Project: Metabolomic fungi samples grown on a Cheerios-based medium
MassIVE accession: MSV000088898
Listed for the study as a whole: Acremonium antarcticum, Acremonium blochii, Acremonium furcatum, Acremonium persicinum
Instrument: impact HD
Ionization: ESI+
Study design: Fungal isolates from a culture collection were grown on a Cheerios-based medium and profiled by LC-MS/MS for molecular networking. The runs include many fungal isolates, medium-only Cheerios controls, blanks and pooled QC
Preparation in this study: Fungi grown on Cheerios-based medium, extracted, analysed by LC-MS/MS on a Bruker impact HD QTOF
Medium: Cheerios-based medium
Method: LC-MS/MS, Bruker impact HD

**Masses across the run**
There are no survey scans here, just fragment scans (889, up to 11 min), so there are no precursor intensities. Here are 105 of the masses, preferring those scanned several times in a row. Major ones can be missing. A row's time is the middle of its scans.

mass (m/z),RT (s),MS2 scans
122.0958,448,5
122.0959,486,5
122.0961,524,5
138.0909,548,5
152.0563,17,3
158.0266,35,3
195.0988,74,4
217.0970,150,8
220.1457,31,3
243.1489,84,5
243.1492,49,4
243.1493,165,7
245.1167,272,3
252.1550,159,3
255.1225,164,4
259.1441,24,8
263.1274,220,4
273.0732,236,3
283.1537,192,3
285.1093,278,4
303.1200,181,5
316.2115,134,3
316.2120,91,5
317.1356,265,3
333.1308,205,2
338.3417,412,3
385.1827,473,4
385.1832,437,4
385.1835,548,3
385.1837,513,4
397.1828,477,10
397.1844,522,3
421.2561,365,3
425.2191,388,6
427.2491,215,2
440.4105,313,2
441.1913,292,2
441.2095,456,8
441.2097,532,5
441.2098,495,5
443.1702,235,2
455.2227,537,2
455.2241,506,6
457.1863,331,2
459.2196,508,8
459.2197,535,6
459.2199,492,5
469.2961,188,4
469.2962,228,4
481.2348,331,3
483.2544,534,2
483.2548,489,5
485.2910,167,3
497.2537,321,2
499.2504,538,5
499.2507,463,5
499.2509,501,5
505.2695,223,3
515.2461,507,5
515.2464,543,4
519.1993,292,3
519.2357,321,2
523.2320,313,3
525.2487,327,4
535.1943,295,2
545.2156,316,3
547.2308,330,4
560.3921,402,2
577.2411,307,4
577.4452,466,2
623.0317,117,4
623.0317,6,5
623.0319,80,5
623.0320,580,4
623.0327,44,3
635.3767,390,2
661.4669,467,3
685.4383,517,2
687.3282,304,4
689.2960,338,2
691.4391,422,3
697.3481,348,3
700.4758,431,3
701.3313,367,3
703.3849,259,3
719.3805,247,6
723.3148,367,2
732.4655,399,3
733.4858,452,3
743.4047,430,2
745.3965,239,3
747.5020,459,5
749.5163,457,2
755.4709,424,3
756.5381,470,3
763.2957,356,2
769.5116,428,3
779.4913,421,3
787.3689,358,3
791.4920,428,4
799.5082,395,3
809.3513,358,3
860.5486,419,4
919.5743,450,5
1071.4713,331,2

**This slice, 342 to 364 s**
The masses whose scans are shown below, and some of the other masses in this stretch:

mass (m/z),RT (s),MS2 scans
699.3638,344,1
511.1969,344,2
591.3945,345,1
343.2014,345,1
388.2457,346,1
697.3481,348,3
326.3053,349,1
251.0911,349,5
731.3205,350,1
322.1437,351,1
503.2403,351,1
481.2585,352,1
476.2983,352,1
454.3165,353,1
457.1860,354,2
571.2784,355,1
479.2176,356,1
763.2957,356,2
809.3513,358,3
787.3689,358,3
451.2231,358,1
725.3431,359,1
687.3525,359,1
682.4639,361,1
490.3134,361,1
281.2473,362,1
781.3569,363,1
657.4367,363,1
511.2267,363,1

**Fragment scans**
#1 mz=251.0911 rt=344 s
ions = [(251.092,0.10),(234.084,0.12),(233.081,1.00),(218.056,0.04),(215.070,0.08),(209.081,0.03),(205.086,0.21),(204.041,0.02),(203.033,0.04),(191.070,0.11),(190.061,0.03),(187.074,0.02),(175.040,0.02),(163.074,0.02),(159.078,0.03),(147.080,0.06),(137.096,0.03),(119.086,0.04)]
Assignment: Fragment formulas: 233.081 C13H13O4+, 215.070 C13H11O3+, 205.086 C12H13O3+, 203.033 C11H7O4+, 191.070 C11H11O3+, 147.080 C10H11O+. Ion formula C13H15O5+; adduct and structure open. Class: Benzopyrans.

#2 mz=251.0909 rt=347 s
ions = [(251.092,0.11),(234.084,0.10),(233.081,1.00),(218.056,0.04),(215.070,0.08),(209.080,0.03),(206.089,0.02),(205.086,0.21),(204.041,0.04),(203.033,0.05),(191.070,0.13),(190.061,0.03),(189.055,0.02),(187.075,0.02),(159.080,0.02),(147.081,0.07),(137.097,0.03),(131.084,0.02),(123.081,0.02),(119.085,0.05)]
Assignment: Assigned ions: 233.081 C13H13O4+, 215.070 C13H11O3+, 205.086 C12H13O3+, 191.070 C11H11O3+. C13H14O5, seen as [M+H]+; assigned to Citrinin, CC1=C2C(=COC(C)C2C)C(=O)C(C(=O)O)=C1O. Class: Benzopyrans.
Ranked candidates for C13H14O5 [M+H]+:
  Citrinin, CC1=C2C(=COC(C)C2C)C(=O)C(C(=O)O)=C1O 0.99
  not listed 0.01

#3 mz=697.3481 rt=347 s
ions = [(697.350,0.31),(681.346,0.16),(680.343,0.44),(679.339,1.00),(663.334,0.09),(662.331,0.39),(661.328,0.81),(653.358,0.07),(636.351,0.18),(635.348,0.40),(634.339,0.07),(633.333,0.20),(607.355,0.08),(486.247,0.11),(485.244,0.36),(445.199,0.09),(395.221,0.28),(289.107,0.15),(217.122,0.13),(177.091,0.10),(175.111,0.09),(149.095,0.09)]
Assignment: Precursor loses H2O to 679.339, 2 H2O to 661.328, CH2O2 + H2O to 633.333. Peaks explained: 679.339 C41H47N2O7+, 661.328 C41H45N2O6+. Tentative composition C41H49N2O8+.

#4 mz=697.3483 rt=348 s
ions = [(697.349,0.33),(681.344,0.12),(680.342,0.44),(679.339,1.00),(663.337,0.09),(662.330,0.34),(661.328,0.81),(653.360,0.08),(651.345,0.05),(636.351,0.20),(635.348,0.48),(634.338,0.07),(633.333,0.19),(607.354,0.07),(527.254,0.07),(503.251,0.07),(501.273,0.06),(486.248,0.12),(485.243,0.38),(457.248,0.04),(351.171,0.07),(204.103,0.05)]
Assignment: Precursor loses H2O to 679.339, 2 H2O to 661.328, CH2O2 + H2O to 633.333. Assigned product ions: 679.339 C41H47N2O7+, 661.328 C41H45N2O6+. Tentative composition C41H49N2O8+.

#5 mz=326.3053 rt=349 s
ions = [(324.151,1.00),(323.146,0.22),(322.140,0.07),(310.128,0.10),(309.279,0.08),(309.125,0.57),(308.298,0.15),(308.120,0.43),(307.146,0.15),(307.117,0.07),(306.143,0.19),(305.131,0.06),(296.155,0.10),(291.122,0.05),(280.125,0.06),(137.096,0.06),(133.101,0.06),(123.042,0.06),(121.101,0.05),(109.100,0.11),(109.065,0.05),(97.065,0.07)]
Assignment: Fragments: 309.279 C20H37O2+, 109.100 C8H13+. Tentative composition C20H40NO2+. Some main peaks are unassigned, so the spectrum may be mixed.

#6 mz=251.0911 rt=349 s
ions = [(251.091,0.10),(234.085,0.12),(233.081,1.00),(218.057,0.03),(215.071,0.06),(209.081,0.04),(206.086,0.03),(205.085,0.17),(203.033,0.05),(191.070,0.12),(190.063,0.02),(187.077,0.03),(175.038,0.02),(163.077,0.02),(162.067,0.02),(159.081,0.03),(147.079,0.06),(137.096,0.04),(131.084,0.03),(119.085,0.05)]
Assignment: Fragments: 233.081 C13H13O4+, 205.085 C12H13O3+. Ion formula C13H15O5+; adduct and structure open.

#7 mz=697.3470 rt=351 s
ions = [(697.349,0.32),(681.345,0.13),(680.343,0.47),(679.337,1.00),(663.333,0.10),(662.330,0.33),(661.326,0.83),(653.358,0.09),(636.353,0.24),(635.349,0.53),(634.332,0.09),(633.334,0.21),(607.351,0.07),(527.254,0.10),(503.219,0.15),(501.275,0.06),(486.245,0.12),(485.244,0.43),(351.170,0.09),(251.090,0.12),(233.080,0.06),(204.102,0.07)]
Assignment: Precursor loses H2O to 679.337, 2 H2O to 661.326. Assigned ions: 679.337 C41H47N2O7+, 661.326 C41H45N2O6+, 635.349 C40H47N2O5+, 633.334 C40H45N2O5+. Tentative composition C41H49N2O8+.

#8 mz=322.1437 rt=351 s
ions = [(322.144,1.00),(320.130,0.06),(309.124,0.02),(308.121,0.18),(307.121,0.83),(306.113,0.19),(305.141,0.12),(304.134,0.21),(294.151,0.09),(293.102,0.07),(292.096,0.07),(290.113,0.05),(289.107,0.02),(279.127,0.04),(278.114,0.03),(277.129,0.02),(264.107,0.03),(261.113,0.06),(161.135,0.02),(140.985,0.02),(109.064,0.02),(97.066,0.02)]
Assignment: Precursor loses H2O to 304.134. Assigned product ions: 306.113 C19H16NO3+, 304.134 C20H18NO2+, 292.096 C18H14NO3+. Ion C20H20NO3+, likely [M+H]+ of C20H19NO3; structure open.
Ranked candidates for C20H19NO3 [M+H]+:
  Acronine, COc1cc2c(c3c1c(=O)c1ccccc1n3C)C=CC(C)(C)O2 0.23
  not listed 0.77

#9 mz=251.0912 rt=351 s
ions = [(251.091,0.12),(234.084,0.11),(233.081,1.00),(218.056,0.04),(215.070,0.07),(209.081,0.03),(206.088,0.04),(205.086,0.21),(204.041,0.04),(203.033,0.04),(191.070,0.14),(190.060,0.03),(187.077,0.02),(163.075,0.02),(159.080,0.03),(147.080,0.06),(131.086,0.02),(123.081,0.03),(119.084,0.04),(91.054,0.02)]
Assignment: Ion formula C13H15O5+; adduct and structure open. Class: Benzopyrans.

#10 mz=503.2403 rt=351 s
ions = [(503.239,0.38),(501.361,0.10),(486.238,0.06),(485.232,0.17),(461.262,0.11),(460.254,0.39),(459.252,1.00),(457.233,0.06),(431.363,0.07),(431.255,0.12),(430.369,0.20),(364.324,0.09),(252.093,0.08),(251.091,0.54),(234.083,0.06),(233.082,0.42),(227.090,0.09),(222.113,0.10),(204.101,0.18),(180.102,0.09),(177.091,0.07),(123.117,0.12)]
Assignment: Fragments with one fitting formula: 123.117 C9H15+. Tentative formulas, best first: C23H39N2O8S+ 0.11.

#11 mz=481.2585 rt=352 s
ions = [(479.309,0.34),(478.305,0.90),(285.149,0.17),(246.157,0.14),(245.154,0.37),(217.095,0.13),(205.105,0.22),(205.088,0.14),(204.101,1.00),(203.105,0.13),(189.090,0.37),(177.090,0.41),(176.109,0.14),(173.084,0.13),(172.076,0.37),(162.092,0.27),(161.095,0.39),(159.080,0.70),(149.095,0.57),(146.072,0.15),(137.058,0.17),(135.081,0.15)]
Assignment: Fragments with one fitting formula: 135.081 C9H11O+.

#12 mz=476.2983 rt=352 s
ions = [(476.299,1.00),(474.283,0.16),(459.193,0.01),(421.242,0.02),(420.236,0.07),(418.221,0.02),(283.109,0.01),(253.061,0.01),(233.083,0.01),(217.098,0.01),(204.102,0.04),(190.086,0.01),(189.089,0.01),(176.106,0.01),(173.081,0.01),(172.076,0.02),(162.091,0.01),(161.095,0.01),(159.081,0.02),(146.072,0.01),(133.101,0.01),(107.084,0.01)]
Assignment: Precursor loses C4H8 to 420.236. Tentative composition C25H43NNaO6+. This scan alone may not settle the call.

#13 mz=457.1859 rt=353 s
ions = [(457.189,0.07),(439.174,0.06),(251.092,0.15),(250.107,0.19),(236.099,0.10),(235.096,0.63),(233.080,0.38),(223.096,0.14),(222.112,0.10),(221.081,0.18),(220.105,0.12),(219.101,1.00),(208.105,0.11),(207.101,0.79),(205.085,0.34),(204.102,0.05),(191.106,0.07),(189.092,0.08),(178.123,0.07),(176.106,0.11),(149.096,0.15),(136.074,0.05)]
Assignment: Peaks explained: 219.101 C13H15O3+, 207.101 C12H15O3+. Ion C25H29O8+, likely [M+H]+ of C25H28O8; structure open.

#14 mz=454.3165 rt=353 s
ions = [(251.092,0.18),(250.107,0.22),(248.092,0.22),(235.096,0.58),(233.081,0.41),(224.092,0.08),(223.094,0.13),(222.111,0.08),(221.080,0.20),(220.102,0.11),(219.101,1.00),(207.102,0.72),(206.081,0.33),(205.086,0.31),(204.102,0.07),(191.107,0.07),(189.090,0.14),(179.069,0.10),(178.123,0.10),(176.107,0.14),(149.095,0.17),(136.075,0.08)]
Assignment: Assigned product ions: 235.096 C13H15O4+, 233.081 C13H13O4+, 219.101 C13H15O3+, 207.102 C12H15O3+. Tentative composition C25H44NO6+.

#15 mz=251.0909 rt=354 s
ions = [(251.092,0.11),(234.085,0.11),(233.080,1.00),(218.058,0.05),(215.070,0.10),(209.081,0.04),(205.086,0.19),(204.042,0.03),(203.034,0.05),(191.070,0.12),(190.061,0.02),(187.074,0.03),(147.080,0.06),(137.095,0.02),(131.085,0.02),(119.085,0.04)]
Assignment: Assigned ions: 233.080 C13H13O4+, 205.086 C12H13O3+, 191.070 C11H11O3+. Ion formula C13H15O5+; adduct and structure open.

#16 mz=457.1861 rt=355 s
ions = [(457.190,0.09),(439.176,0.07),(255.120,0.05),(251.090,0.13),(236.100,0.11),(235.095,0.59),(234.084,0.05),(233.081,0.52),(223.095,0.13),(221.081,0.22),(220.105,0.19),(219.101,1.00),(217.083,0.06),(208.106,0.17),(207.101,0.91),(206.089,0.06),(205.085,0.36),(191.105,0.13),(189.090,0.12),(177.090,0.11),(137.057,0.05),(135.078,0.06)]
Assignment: Fragments: 235.095 C13H15O4+, 233.081 C13H13O4+, 221.081 C12H13O4+, 219.101 C13H15O3+, 207.101 C12H15O3+, 205.085 C12H13O3+. Ion C25H29O8+, likely [M+H]+ of C25H28O8; structure open.

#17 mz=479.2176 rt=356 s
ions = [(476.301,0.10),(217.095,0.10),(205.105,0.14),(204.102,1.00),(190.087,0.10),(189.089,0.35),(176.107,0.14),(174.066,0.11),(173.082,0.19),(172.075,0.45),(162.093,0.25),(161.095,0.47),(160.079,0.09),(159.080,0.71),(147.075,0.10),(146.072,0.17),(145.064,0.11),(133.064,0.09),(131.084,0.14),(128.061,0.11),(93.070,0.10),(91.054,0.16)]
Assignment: Fragments with one fitting formula: 147.075 C5H11N2O3+, 131.084 C10H11+, 93.070 C7H9+, 91.054 C7H7+.

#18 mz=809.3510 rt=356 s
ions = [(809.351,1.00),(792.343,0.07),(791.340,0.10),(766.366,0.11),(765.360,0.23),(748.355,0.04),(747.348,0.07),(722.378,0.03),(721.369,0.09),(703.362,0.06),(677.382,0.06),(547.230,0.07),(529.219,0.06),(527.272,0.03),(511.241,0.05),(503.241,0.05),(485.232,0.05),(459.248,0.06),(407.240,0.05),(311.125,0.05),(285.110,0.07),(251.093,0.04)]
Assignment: Precursor loses H2O to 791.340, CO2 to 765.360.

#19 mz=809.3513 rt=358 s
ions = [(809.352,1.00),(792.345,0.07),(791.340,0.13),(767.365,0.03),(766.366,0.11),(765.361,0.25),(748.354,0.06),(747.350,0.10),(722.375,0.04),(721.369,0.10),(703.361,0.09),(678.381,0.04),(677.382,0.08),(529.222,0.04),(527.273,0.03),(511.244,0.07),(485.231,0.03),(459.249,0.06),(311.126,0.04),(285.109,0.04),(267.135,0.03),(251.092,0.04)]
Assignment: Precursor loses H2O to 791.340, CO2 to 765.361.

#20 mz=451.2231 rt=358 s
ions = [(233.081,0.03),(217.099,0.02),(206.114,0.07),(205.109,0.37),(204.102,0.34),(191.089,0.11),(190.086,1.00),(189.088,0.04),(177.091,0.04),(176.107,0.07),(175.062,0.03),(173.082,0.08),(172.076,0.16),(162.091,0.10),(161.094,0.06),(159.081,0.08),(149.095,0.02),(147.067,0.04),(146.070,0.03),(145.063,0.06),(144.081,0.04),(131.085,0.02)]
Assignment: Assigned ions: 204.102 C12H14NO2+, 190.086 C11H12NO2+. Tentative composition C26H31N2O5+.

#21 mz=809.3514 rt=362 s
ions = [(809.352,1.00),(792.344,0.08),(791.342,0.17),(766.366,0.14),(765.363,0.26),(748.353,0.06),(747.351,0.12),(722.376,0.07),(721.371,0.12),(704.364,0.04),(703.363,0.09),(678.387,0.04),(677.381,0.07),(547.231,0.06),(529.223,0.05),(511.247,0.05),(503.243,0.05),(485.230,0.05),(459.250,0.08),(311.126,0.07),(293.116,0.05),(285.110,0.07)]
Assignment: Precursor loses H2O to 791.342, CO2 to 765.363.

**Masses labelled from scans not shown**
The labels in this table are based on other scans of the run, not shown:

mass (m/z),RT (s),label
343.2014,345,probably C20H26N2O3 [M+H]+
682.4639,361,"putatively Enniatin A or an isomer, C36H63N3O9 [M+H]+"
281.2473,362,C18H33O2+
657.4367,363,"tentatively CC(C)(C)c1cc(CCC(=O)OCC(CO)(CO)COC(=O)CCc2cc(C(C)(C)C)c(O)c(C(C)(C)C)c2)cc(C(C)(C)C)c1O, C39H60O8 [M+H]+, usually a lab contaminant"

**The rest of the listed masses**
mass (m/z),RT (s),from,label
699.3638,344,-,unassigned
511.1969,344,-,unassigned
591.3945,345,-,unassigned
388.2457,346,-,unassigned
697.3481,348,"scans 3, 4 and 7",tentatively C41H49N2O8+
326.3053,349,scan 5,tentatively C20H40NO2+ (the spectrum may be mixed)
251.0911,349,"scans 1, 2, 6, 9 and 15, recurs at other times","Citrinin, C13H14O5 [M+H]+ (perhaps background, or a peak's tail)"
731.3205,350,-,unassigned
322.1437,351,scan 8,probably C20H19NO3 [M+H]+
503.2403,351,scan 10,unassigned
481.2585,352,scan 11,unassigned
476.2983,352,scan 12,tentatively C25H43NNaO6+
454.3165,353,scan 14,tentatively C25H44NO6+
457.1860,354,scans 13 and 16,probably C25H28O8 [M+H]+
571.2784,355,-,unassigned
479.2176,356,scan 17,unassigned
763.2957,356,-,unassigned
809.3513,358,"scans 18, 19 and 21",unassigned
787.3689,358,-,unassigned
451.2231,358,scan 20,tentatively C26H31N2O5+
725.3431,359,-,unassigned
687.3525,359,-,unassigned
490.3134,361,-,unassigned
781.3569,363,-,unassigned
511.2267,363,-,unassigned